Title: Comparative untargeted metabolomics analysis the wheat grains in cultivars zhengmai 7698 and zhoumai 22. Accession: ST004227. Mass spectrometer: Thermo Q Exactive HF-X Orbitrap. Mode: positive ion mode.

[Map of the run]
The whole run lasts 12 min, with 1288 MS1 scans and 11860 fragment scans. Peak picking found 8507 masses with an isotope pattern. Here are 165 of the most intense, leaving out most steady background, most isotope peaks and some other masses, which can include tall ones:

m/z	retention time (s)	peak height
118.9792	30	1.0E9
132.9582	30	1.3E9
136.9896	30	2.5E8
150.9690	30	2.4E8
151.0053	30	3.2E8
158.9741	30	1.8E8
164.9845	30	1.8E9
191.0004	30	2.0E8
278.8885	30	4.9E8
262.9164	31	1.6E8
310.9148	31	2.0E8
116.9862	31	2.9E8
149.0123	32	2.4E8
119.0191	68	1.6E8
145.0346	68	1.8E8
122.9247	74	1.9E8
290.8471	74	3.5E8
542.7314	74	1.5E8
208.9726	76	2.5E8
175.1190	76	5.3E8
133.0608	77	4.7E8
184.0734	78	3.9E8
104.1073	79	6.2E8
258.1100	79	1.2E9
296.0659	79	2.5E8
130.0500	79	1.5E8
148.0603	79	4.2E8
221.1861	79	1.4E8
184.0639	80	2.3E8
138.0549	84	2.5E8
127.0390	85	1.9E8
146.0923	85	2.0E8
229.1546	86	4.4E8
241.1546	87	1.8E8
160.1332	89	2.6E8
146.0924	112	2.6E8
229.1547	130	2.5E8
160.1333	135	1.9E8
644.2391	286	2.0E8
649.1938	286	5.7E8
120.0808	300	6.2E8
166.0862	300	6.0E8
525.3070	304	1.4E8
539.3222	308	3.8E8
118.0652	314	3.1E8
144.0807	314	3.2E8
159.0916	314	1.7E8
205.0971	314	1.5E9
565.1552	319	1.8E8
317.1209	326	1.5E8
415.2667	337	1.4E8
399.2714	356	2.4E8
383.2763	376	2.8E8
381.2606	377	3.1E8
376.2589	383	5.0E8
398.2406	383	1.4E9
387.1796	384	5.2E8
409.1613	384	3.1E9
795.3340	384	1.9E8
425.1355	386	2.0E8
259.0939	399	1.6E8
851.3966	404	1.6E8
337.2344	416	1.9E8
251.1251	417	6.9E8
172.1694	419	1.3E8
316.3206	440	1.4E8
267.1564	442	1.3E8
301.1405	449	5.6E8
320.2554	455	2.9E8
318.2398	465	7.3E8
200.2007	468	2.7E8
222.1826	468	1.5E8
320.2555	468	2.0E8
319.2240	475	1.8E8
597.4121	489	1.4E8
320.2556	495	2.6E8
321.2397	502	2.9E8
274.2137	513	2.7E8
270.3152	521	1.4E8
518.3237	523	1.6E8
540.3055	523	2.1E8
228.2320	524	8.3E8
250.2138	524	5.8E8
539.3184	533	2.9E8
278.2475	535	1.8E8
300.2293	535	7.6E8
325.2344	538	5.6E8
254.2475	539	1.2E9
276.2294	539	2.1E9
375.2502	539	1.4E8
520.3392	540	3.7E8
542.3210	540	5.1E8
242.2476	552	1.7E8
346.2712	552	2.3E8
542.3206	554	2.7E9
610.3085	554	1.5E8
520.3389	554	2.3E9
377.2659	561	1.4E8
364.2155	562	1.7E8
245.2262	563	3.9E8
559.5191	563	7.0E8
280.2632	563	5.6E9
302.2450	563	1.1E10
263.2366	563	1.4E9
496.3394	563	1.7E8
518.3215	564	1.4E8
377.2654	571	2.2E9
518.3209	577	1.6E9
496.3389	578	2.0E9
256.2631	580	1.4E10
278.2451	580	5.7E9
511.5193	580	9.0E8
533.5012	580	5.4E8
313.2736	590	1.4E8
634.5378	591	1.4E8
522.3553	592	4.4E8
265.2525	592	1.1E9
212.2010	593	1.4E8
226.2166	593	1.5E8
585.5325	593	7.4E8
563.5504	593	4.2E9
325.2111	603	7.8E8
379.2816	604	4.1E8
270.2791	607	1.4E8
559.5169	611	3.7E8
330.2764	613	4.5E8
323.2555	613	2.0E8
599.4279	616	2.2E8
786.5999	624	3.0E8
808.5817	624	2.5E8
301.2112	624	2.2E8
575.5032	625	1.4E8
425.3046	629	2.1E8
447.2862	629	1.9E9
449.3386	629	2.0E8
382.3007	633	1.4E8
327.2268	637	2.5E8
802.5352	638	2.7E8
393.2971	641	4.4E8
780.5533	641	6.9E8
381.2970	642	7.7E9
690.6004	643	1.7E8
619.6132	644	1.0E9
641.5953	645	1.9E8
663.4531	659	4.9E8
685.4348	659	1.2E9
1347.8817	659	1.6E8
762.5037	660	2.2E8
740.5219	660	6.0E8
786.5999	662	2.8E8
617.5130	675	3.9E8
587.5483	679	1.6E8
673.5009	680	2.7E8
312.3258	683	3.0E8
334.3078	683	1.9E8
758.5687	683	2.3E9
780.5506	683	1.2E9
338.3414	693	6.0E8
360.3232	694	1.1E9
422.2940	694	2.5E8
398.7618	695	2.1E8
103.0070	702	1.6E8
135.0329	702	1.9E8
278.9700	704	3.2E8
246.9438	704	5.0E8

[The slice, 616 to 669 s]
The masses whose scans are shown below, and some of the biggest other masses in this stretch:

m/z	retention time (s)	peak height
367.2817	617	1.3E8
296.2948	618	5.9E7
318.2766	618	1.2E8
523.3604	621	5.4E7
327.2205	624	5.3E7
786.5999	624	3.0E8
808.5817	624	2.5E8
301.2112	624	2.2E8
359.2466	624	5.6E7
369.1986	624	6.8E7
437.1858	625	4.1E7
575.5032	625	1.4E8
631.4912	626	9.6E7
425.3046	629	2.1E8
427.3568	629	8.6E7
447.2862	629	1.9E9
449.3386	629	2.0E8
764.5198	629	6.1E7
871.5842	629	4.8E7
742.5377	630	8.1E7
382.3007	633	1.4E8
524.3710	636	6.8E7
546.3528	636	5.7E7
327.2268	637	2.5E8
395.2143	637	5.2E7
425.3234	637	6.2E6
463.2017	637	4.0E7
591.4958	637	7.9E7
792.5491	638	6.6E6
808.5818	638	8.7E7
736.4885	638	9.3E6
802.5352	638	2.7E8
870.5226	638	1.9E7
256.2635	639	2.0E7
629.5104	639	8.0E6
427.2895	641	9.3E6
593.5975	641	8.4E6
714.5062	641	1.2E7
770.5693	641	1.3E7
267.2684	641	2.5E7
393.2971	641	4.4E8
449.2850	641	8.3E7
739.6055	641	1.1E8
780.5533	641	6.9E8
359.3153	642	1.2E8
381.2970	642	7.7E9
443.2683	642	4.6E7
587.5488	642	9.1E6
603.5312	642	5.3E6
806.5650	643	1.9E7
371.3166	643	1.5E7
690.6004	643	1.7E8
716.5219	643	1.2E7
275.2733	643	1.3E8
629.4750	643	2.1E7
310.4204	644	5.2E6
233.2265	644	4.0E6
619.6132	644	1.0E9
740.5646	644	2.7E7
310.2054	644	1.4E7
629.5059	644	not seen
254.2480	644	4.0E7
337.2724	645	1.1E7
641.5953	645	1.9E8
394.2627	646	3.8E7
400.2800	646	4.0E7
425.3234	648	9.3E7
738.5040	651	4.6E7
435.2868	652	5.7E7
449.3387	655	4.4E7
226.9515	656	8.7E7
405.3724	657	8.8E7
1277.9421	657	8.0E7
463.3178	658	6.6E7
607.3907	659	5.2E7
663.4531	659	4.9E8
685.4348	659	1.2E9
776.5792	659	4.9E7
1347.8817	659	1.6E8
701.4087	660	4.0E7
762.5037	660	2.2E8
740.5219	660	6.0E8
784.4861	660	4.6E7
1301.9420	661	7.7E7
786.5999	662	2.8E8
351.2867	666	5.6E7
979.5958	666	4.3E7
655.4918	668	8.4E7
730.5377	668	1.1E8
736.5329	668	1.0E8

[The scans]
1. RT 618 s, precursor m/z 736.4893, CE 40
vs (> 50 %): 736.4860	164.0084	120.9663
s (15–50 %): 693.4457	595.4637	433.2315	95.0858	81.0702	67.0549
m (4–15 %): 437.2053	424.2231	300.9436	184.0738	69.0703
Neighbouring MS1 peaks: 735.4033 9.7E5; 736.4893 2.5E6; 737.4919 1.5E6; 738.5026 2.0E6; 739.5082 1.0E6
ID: Fragments with one fitting formula: 95.0858 C7H11+, 81.0702 C6H9+, 69.0703 C5H9+, 67.0549 C5H7+.

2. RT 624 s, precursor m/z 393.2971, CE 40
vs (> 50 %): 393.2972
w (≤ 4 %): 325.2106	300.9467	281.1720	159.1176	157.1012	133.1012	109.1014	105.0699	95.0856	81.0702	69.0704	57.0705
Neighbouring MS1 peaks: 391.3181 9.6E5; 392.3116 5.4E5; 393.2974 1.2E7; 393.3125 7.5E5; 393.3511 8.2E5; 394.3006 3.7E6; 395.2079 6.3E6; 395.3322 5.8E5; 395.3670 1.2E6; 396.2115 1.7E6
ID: Likely formula C22H42O4 ([M+Na]+, ion C22H42NaO4+). Confidence 0.89. Likely class: Fatty Acyls. This scan alone may not settle the call.
Ranked candidates for C22H42O4 [M+Na]+: Dioctyl adipate, CCCCCCCCOC(=O)CCCCC(=O)OCCCCCCCC 18%; Di(2-ethylhexyl) adipate, CCCCC(CC)COC(=O)CCCCC(=O)OCC(CC)CCCC 5%; bis(6-methylheptyl) hexanedioate, CC(C)CCCCCOC(=O)CCCCC(=O)OCCCCCC(C)C 3%; none of these 74%
Assigned peaks: 393.2972: precursor; 281.1720: C14H26NaO4+; 159.1176: C12H15+; 157.1012: C12H13+; 133.1012: C10H13+; 109.1014: C8H13+; 105.0699: C8H9+; 95.0856: C7H11+; 81.0702: C6H9+; 69.0704: C5H9+; 57.0705: C4H9+

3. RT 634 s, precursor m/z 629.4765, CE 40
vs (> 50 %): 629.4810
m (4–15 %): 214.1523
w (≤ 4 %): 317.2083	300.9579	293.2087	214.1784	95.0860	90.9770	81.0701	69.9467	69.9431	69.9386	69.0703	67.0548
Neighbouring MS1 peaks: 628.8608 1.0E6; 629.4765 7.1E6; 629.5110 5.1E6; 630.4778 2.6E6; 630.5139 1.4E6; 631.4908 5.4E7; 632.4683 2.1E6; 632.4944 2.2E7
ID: Fragments with one fitting formula: 95.0860 C7H11+, 81.0701 C6H9+, 69.0703 C5H9+, 67.0548 C5H7+.

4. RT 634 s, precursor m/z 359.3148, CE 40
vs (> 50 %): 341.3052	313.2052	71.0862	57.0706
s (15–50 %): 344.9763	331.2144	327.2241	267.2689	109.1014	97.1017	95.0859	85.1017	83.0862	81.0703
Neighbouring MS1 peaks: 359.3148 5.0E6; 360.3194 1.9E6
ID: Likely the lipid MG 18:0 (C21H42O4, [M+H]+). Confidence 0.83.
Assigned peaks: 341.3052: C21H41O3+ (H2O lost); 267.2689: C18H35O+ (C3H8O3 lost); 109.1014: C8H13+; 97.1017: C7H13+; 95.0859: C7H11+; 85.1017: C6H13+; 83.0862: C6H11+; 81.0703: C6H9+; 71.0862: C5H11+; 57.0706: C4H9+

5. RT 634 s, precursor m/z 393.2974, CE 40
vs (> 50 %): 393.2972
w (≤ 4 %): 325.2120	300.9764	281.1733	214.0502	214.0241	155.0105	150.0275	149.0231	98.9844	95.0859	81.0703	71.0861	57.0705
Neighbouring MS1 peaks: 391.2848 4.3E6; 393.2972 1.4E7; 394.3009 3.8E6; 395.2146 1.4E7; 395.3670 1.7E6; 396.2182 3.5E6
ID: Likely formula C22H42O4 ([M+Na]+, ion C22H42NaO4+).

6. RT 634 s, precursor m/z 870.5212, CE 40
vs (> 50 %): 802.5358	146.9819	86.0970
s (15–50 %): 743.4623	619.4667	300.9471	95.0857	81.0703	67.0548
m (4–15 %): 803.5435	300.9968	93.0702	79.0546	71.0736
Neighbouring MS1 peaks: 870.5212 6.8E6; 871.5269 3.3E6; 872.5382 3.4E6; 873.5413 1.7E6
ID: Fragments with one fitting formula: 95.0857 C7H11+, 93.0702 C7H9+, 86.0970 C5H12N+, 81.0703 C6H9+, 79.0546 C6H7+, 67.0548 C5H7+.

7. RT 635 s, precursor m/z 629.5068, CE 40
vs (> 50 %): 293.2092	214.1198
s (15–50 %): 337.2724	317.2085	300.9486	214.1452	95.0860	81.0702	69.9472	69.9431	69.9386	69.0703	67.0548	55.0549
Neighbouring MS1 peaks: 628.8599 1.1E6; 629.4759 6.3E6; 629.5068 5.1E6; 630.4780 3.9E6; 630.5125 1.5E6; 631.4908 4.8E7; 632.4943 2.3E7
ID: Reads as inorganic or metal-containing ion. This scan alone may not settle the call. Confidence 0.78. The spectrum may be mixed.

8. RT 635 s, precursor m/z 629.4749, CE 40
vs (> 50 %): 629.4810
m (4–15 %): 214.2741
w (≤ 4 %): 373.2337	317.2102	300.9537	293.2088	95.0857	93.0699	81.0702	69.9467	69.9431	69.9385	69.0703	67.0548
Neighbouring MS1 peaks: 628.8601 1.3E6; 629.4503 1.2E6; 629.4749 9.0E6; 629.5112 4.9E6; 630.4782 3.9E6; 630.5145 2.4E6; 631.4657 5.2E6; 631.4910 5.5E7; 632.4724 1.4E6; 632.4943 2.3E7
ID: Fragments with one fitting formula: 95.0857 C7H11+, 93.0699 C7H9+, 81.0702 C6H9+, 69.0703 C5H9+, 67.0548 C5H7+.

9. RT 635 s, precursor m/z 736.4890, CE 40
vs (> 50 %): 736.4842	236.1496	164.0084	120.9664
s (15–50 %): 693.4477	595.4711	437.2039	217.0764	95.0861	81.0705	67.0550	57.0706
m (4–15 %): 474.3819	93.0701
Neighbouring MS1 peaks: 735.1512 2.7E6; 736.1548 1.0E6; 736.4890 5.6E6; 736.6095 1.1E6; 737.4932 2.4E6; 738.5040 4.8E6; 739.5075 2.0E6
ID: Neutral losses: C2H8NO4P to 595.4711. Fragments with one fitting formula: 95.0861 C7H11+, 93.0701 C7H9+, 81.0705 C6H9+, 67.0550 C5H7+, 57.0706 C4H9+.

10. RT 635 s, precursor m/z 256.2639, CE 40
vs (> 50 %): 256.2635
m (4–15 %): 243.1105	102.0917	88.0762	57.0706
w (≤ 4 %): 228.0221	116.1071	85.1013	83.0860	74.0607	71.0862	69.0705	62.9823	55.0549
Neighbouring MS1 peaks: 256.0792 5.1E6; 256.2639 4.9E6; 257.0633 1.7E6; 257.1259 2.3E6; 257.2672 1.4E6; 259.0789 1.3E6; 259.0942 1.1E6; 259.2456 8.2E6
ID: Ion formula C16H34NO+; adduct and structure open. Confidence 1.00. Likely class: Fatty Acyls. The spectrum may be mixed.
Assigned peaks: 256.2635: precursor; 116.1071: C6H14NO+; 102.0917: C5H12NO+; 88.0762: C4H10NO+; 85.1013: C6H13+; 83.0860: C6H11+; 74.0607: C3H8NO+; 71.0862: C5H11+; 69.0705: C5H9+; 57.0706: C4H9+; 55.0549: C4H7+

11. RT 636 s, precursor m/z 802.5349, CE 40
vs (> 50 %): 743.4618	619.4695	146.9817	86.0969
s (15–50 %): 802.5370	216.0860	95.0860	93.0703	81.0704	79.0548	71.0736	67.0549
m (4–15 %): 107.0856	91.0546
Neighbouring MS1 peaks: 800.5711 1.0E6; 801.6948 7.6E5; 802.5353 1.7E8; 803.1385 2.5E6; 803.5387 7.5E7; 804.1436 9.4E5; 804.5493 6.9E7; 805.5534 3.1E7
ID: Ion formula C44H78NNaO8P+; adduct and structure open. Confidence 0.94.
Assigned peaks: 802.5370: precursor; 743.4618: C41H69NaO8P+ (C3H9N lost); 146.9817: C2H5NaO4P+; 107.0856: C8H11+; 95.0860: C7H11+; 93.0703: C7H9+; 91.0546: C7H7+; 86.0969: C5H12N+; 81.0704: C6H9+; 79.0548: C6H7+; 67.0549: C5H7+

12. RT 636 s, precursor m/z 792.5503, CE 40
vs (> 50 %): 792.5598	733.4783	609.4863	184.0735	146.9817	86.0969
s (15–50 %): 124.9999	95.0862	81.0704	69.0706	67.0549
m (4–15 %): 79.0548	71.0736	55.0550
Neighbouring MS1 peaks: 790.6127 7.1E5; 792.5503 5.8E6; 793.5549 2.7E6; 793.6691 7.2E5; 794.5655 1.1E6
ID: Neutral losses: C3H9N to 733.4783. Fragments with one fitting formula: 95.0862 C7H11+, 86.0969 C5H12N+, 81.0704 C6H9+, 79.0548 C6H7+, 69.0706 C5H9+, 67.0549 C5H7+, 55.0550 C4H7+. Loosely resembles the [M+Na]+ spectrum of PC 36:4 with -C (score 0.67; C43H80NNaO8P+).

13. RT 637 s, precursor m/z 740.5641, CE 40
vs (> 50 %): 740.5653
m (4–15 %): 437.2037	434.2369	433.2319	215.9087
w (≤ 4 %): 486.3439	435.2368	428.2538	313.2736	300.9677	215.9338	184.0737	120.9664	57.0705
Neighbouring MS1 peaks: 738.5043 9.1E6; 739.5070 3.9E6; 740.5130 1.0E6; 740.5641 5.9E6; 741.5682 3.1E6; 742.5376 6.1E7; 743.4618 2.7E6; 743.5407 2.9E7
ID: Fragments with one fitting formula: 57.0705 C4H9+.

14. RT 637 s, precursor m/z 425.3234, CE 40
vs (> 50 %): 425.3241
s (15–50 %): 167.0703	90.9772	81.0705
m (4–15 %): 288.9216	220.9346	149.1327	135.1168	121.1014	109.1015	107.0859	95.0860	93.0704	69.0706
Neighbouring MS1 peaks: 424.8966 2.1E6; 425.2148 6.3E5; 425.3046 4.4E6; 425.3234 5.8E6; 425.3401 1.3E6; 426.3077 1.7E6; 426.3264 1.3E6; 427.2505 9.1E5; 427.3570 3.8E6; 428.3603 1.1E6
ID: Fragments with one fitting formula: 149.1327 C11H17+, 135.1168 C10H15+, 121.1014 C9H13+, 109.1015 C8H13+, 107.0859 C8H11+, 95.0860 C7H11+, 93.0704 C7H9+, 81.0705 C6H9+, 69.0706 C5H9+. The spectrum may be mixed.

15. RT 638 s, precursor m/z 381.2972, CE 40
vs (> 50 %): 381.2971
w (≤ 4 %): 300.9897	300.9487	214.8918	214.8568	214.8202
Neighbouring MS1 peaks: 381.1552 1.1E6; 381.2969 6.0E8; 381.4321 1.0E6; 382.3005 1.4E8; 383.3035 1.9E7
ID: Comes out with scan 4, and together they fit one molecule, C21H42O4, as [M+H]+ there and [M+Na]+ here. That would make the ion C21H42NaO4+.

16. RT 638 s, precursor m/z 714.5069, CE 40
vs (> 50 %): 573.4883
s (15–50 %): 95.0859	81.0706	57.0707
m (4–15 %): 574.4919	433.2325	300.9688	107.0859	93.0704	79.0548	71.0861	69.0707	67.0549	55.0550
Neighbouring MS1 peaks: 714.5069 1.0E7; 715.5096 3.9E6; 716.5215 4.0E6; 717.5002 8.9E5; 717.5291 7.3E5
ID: Lipid: PE 34:3 (C39H72NO8P, [M+H]+). Sum composition; the individual chains are not resolved.
Assigned peaks: 573.4883: C37H65O4+; 107.0859: C8H11+; 95.0859: C7H11+; 93.0704: C7H9+; 81.0706: C6H9+; 79.0548: C6H7+; 71.0861: C5H11+; 69.0707: C5H9+; 67.0549: C5H7+; 57.0707: C4H9+; 55.0550: C4H7+

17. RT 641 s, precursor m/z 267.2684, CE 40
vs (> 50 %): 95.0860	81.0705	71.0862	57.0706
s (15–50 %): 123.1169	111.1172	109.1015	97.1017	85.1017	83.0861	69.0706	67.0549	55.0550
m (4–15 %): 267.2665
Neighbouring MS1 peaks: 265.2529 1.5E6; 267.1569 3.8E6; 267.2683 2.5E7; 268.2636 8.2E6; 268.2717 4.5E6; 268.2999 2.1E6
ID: Comes out with scan 4, which has this ion among its fragments, so it may be a piece broken off in the ion source. From this scan alone: Ion formula C18H35O+; adduct and structure open. Confidence 1.00.
Assigned peaks: 267.2665: precursor; 123.1169: C9H15+; 111.1172: C8H15+; 109.1015: C8H13+; 97.1017: C7H13+; 95.0860: C7H11+; 85.1017: C6H13+; 83.0861: C6H11+; 81.0705: C6H9+; 71.0862: C5H11+; 69.0706: C5H9+; 67.0549: C5H7+; 57.0706: C4H9+; 55.0550: C4H7+

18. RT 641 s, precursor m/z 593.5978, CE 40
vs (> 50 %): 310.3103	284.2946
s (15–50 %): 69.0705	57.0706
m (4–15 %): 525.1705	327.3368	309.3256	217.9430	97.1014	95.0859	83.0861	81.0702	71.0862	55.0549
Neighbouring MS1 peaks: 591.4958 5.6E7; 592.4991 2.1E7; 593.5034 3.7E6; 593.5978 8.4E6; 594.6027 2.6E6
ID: Likely formula C38H76N2O2 ([M+H]+, ion C38H77N2O2+). Confidence 0.93.
Assigned peaks: 327.3368: C20H43N2O+; 310.3103: C20H40NO+; 284.2946: C18H38NO+; 97.1014: C7H13+; 95.0859: C7H11+; 83.0861: C6H11+; 81.0702: C6H9+; 71.0862: C5H11+; 69.0705: C5H9+; 57.0706: C4H9+; 55.0549: C4H7+

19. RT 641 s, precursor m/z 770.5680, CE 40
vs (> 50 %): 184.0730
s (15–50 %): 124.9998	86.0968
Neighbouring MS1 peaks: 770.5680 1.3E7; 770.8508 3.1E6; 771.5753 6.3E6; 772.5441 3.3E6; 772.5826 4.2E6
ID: Ion formula C43H81NO8P+; adduct and structure open. Confidence 1.00.
Assigned peaks: 184.0730: C5H15NO4P+; 124.9998: C2H6O4P+; 86.0968: C5H12N+

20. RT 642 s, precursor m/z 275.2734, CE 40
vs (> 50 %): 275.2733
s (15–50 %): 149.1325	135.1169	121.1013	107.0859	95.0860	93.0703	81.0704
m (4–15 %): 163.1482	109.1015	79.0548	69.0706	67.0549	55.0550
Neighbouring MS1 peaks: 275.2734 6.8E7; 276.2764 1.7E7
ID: Ion formula C20H35+; adduct and structure open. Confidence 1.00.
Assigned peaks: 275.2733: precursor; 163.1482: C12H19+; 149.1325: C11H17+; 135.1169: C10H15+; 121.1013: C9H13+; 109.1015: C8H13+; 107.0859: C8H11+; 95.0860: C7H11+; 93.0703: C7H9+; 81.0704: C6H9+; 79.0548: C6H7+; 69.0706: C5H9+; 67.0549: C5H7+; 55.0550: C4H7+

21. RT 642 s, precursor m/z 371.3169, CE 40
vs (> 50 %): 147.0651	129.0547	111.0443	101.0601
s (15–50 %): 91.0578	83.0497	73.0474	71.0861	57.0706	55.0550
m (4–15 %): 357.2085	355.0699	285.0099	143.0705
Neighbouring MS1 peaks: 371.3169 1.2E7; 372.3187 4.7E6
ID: This mass peaks at the same time as that of scan 2, and the two masses fit one molecule, C22H42O4, as [M+Na]+ there and [M+H]+ here. C22H42O4, [M+H]+: Di(2-ethylhexyl) adipate or an isomer (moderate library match). CCCCC(CC)COC(=O)CCCCC(=O)OCC(CC)CCCC.
Assigned peaks: 147.0651: C6H11O4+; 129.0547: C6H9O3+; 111.0443: C6H7O2+; 101.0601: C5H9O2+; 83.0497: C5H7O+; 71.0861: C5H11+; 57.0706: C4H9+; 55.0550: C4H7+

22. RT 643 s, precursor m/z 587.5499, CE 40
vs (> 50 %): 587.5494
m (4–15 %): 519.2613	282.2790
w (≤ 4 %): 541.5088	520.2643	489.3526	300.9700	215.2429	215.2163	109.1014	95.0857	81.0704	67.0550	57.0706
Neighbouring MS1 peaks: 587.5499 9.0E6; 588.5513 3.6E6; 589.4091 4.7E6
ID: Ion formula probably C36H72N2NaO2+. Another ion of the same compound would help confirm this.

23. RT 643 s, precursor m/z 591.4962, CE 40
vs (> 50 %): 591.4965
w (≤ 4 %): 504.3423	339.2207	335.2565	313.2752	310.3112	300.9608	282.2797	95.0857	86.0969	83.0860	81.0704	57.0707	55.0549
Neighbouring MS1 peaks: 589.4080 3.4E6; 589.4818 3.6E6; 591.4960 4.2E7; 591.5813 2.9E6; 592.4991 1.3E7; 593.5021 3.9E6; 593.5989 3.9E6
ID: Fragments with one fitting formula: 95.0857 C7H11+, 86.0969 C5H12N+, 83.0860 C6H11+, 81.0704 C6H9+, 57.0707 C4H9+, 55.0549 C4H7+.

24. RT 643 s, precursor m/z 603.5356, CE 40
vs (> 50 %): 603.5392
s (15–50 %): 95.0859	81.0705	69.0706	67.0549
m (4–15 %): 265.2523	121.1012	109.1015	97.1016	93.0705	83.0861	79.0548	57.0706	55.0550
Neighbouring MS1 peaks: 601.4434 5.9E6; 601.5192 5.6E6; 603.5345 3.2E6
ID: Likely formula C39H72O5 ([M+H-H2O]+, ion C39H71O4+). Confidence 0.94. Likely class: Glycerolipids.
Assigned peaks: 603.5392: precursor; 265.2523: C18H33O+; 121.1012: C9H13+; 109.1015: C8H13+; 97.1016: C7H13+; 95.0859: C7H11+; 93.0705: C7H9+; 83.0861: C6H11+; 81.0705: C6H9+; 79.0548: C6H7+; 69.0706: C5H9+; 67.0549: C5H7+; 57.0706: C4H9+; 55.0550: C4H7+

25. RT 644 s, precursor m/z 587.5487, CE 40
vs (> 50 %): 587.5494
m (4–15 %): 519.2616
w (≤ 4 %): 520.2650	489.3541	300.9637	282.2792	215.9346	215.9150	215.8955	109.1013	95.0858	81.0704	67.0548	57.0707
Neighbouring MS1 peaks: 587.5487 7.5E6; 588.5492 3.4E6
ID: Ion formula probably C36H72N2NaO2+. Another ion of the same compound would help confirm this.

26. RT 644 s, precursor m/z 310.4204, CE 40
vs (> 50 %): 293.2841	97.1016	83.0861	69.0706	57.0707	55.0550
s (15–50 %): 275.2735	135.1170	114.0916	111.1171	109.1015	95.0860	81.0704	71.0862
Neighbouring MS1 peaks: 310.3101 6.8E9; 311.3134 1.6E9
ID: Fragments with one fitting formula: 109.1015 C8H13+, 97.1016 C7H13+, 95.0860 C7H11+, 83.0861 C6H11+, 81.0704 C6H9+, 71.0862 C5H11+, 69.0706 C5H9+, 57.0707 C4H9+, 55.0550 C4H7+. The spectrum may be mixed.

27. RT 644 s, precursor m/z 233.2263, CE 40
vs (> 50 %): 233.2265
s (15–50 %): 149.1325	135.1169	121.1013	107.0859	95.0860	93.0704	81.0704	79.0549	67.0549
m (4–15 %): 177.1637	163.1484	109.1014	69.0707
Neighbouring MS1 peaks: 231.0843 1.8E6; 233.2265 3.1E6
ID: Ion formula C17H29+; adduct and structure open. Confidence 1.00.
Assigned peaks: 233.2265: precursor; 177.1637: C13H21+ (C4H8 lost); 163.1484: C12H19+ (C5H10 lost); 149.1325: C11H17+ (C6H12 lost); 135.1169: C10H15+ (C7H14 lost); 121.1013: C9H13+; 109.1014: C8H13+; 107.0859: C8H11+; 95.0860: C7H11+; 93.0704: C7H9+; 81.0704: C6H9+; 79.0549: C6H7+; 69.0707: C5H9+; 67.0549: C5H7+

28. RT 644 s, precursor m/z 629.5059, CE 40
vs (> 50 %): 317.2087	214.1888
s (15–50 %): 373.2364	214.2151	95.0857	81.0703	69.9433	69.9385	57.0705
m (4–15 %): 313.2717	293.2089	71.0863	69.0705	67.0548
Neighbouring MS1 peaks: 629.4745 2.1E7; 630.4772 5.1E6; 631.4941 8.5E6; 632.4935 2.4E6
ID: Fragments with one fitting formula: 95.0857 C7H11+, 81.0703 C6H9+, 71.0863 C5H11+, 69.0705 C5H9+, 67.0548 C5H7+, 57.0705 C4H9+.

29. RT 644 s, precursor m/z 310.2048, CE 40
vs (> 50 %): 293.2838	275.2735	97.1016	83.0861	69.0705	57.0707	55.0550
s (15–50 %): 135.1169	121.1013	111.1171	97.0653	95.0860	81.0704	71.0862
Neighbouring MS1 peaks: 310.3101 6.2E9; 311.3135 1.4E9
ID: Fragments with one fitting formula: 135.1169 C10H15+, 121.1013 C9H13+, 111.1171 C8H15+, 97.1016 C7H13+, 97.0653 C6H9O+, 95.0860 C7H11+, 83.0861 C6H11+, 81.0704 C6H9+, 71.0862 C5H11+, 69.0705 C5H9+, 57.0707 C4H9+, 55.0550 C4H7+. The spectrum may be mixed.

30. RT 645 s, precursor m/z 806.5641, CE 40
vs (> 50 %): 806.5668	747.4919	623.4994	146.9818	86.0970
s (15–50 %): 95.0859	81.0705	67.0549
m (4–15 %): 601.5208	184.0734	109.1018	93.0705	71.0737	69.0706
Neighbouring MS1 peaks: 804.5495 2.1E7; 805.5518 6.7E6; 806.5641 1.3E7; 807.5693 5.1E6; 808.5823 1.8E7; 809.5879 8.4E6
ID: Likely formula C44H82NO8P ([M+Na]+, ion C44H82NNaO8P+). Confidence 0.83.
Assigned peaks: 806.5668: precursor; 747.4919: C41H73NaO8P+ (C3H9N lost); 146.9818: C2H5NaO4P+; 109.1018: C8H13+; 95.0859: C7H11+; 93.0705: C7H9+; 86.0970: C5H12N+; 81.0705: C6H9+; 69.0706: C5H9+; 67.0549: C5H7+

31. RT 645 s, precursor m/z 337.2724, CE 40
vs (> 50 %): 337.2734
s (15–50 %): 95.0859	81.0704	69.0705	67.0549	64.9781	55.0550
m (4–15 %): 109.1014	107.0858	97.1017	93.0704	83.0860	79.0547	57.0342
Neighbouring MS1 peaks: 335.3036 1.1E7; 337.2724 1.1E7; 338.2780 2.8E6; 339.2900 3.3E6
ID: Likely the lipid MG 18:2 (C21H38O4, [M+H-H2O]+). Confidence 0.70.
Assigned peaks: 337.2734: precursor; 109.1014: C8H13+; 107.0858: C8H11+; 97.1017: C7H13+; 95.0859: C7H11+; 93.0704: C7H9+; 83.0860: C6H11+; 81.0704: C6H9+; 79.0547: C6H7+; 69.0705: C5H9+; 67.0549: C5H7+; 57.0342: C3H5O+; 55.0550: C4H7+

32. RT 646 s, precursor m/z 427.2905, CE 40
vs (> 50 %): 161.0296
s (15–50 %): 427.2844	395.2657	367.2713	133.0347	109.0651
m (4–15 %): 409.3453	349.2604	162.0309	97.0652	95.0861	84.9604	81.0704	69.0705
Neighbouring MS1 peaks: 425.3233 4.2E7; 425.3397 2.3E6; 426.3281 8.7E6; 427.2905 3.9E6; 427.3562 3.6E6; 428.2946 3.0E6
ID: Neutral losses: CH4O to 395.2657, C2H4O2 to 367.2713. Fragments with one fitting formula: 109.0651 C7H9O+, 97.0652 C6H9O+, 95.0861 C7H11+, 81.0704 C6H9+, 69.0705 C5H9+.

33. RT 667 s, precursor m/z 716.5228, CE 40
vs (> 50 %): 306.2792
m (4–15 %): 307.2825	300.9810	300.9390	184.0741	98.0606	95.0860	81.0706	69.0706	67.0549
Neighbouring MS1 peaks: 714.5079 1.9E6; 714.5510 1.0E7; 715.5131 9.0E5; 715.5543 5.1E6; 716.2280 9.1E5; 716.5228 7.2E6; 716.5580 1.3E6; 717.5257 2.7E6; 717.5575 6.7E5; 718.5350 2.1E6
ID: Likely formula C39H74NO8P ([M+H]+, ion C39H75NO8P+). Confidence 0.83. Likely class: Glycerophospholipids.
Assigned peaks: 306.2792: C20H36NO+; 184.0741: C5H15NO4P+; 98.0606: C5H8NO+; 95.0860: C7H11+; 81.0706: C6H9+; 69.0706: C5H9+; 67.0549: C5H7+

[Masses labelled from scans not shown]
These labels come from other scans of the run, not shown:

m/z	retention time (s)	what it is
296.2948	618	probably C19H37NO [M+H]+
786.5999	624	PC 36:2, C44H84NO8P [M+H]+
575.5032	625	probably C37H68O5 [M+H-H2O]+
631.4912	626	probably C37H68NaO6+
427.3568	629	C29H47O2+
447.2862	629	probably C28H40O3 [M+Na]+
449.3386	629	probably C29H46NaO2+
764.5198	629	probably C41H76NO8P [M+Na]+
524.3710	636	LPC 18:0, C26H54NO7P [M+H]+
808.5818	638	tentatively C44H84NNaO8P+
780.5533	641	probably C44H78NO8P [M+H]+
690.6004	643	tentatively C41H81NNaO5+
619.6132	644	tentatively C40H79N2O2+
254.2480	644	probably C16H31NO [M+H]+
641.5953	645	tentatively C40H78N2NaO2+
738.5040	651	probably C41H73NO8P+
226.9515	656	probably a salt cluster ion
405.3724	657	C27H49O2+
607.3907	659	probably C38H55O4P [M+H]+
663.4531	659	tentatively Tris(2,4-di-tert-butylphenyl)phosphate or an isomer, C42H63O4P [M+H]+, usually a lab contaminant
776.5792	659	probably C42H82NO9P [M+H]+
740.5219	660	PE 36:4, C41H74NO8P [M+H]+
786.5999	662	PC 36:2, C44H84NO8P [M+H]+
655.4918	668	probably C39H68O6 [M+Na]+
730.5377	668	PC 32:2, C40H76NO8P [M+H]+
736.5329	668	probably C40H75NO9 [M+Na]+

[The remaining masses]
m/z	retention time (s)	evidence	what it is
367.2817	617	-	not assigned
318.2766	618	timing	probably [M+Na]+ of the molecule that gives 296.2948 (C19H37NO)
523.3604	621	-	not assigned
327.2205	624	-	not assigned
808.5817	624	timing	probably [M+Na]+ of the molecule that gives 786.5999 (PC 36:2)
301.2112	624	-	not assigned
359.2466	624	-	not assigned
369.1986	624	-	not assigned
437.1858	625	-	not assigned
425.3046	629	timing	probably [M+H]+ of the molecule that gives 447.2862 (C28H40O3)
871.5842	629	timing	probably [2M+Na]+ of the molecule that gives 447.2862 (C28H40O3)
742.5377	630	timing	probably [M+H]+ of the molecule that gives 764.5198 (C41H76NO8P)
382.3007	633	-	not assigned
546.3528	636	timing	probably [M+Na]+ of the molecule that gives 524.3710 (LPC 18:0)
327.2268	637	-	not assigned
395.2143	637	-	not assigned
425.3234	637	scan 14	not assigned
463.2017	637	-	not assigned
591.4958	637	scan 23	not assigned
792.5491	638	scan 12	not assigned
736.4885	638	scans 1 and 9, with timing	probably [M+Na]+ of the molecule that gives 714.5062 (PE 34:3)
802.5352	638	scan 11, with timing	probably [M+Na]+ of the molecule that gives 780.5533 (C44H78NO8P)
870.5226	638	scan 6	not assigned
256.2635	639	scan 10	C16H34NO+ (the spectrum may be mixed)
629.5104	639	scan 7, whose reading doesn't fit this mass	not assigned
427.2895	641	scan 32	not assigned
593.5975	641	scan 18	probably C38H76N2O2 [M+H]+
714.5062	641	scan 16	PE 34:3, C39H72NO8P [M+H]+
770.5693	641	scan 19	C43H81NO8P+
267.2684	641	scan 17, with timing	C18H35O+, probably an in-source fragment of the molecule that gives 359.3153 (likely MG 18:0)
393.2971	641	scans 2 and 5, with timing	probably [M+Na]+ of the molecule that gives 371.3166 (tentatively Di(2-ethylhexyl) adipate or an isomer), usually a lab contaminant
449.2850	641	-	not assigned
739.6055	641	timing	probably [2M+Na]+ of the molecule that gives 359.3153 (likely MG 18:0)
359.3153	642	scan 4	likely MG 18:0, C21H42O4 [M+H]+
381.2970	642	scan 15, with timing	probably [M+Na]+ of the molecule that gives 359.3153 (likely MG 18:0)
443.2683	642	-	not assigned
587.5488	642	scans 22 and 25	tentatively C36H72N2NaO2+
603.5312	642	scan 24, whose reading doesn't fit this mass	not assigned
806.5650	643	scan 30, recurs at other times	probably C44H82NO8P [M+Na]+ (perhaps background, or a peak's tail)
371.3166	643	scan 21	tentatively Di(2-ethylhexyl) adipate or an isomer, C22H42O4 [M+H]+, usually a lab contaminant
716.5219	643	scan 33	probably C39H74NO8P [M+H]+
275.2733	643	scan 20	C20H35+
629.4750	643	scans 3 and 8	not assigned
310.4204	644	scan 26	not assigned
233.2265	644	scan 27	C17H29+
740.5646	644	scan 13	not assigned
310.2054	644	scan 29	not assigned
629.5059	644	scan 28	not assigned
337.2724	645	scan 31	likely MG 18:2, C21H38O4 [M+H-H2O]+
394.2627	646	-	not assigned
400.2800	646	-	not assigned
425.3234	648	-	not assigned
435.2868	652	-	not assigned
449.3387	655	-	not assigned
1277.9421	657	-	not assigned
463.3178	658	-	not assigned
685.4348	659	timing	probably [M+Na]+ of the molecule that gives 663.4531 (tentatively Tris(2,4-di-tert-butylphenyl)phosphate or an isomer), usually a lab contaminant
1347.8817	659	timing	probably [2M+Na]+ of the molecule that gives 663.4531 (tentatively Tris(2,4-di-tert-butylphenyl)phosphate or an isomer), usually a lab contaminant
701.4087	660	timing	probably [M+K]+ of the molecule that gives 663.4531 (tentatively Tris(2,4-di-tert-butylphenyl)phosphate or an isomer), usually a lab contaminant
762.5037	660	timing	probably [M+Na]+ of the molecule that gives 740.5219 (PE 36:4)
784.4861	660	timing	probably [M+2Na-H]+ of the molecule that gives 740.5219 (PE 36:4)
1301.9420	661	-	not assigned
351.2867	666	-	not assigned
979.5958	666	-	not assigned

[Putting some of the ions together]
- At 618 s, 2 masses probably come from one molecule, C19H37NO: 296.2948 [M+H]+ and 318.2766 [M+Na]+.
- At 624 s, 2 masses probably come from one molecule, PC 36:2 (C44H84NO8P): 786.5999 [M+H]+ and 808.5817 [M+Na]+.
- At 629 s, 3 masses probably come from one molecule, C28H40O3: 447.2862 [M+Na]+, 425.3046 [M+H]+ and 871.5842 [2M+Na]+.
- At 629 s, 2 masses probably come from one molecule, C41H76NO8P: 764.5198 [M+Na]+ and 742.5377 [M+H]+.
- At 636 s, 2 masses probably come from one molecule, LPC 18:0 (C26H54NO7P): 524.3710 [M+H]+ and 546.3528 [M+Na]+.
- At 641 s, 2 masses probably come from one molecule, PE 34:3 (C39H72NO8P): 714.5062 [M+H]+ and 736.4885 [M+Na]+.
- At 641 s, 2 masses probably come from one molecule, C44H78NO8P: 780.5533 [M+H]+ and 802.5352 [M+Na]+.
- At 642 s, 4 masses probably come from one molecule, likely MG 18:0 (C21H42O4): 359.3153 [M+H]+, 381.2970 [M+Na]+, 739.6055 [2M+Na]+ and 267.2684 fragment.
- At 643 s, 2 masses probably come from one molecule, tentatively Di(2-ethylhexyl) adipate or an isomer (C22H42O4), usually a lab contaminant: 371.3166 [M+H]+ and 393.2971 [M+Na]+.
- At 659 s, 4 masses probably come from one molecule, tentatively Tris(2,4-di-tert-butylphenyl)phosphate or an isomer (C42H63O4P), usually a lab contaminant: 663.4531 [M+H]+, 685.4348 [M+Na]+, 701.4087 [M+K]+ and 1347.8817 [2M+Na]+.
- At 660 s, 3 masses probably come from one molecule, PE 36:4 (C41H74NO8P): 740.5219 [M+H]+, 762.5037 [M+Na]+ and 784.4861 [M+2Na-H]+.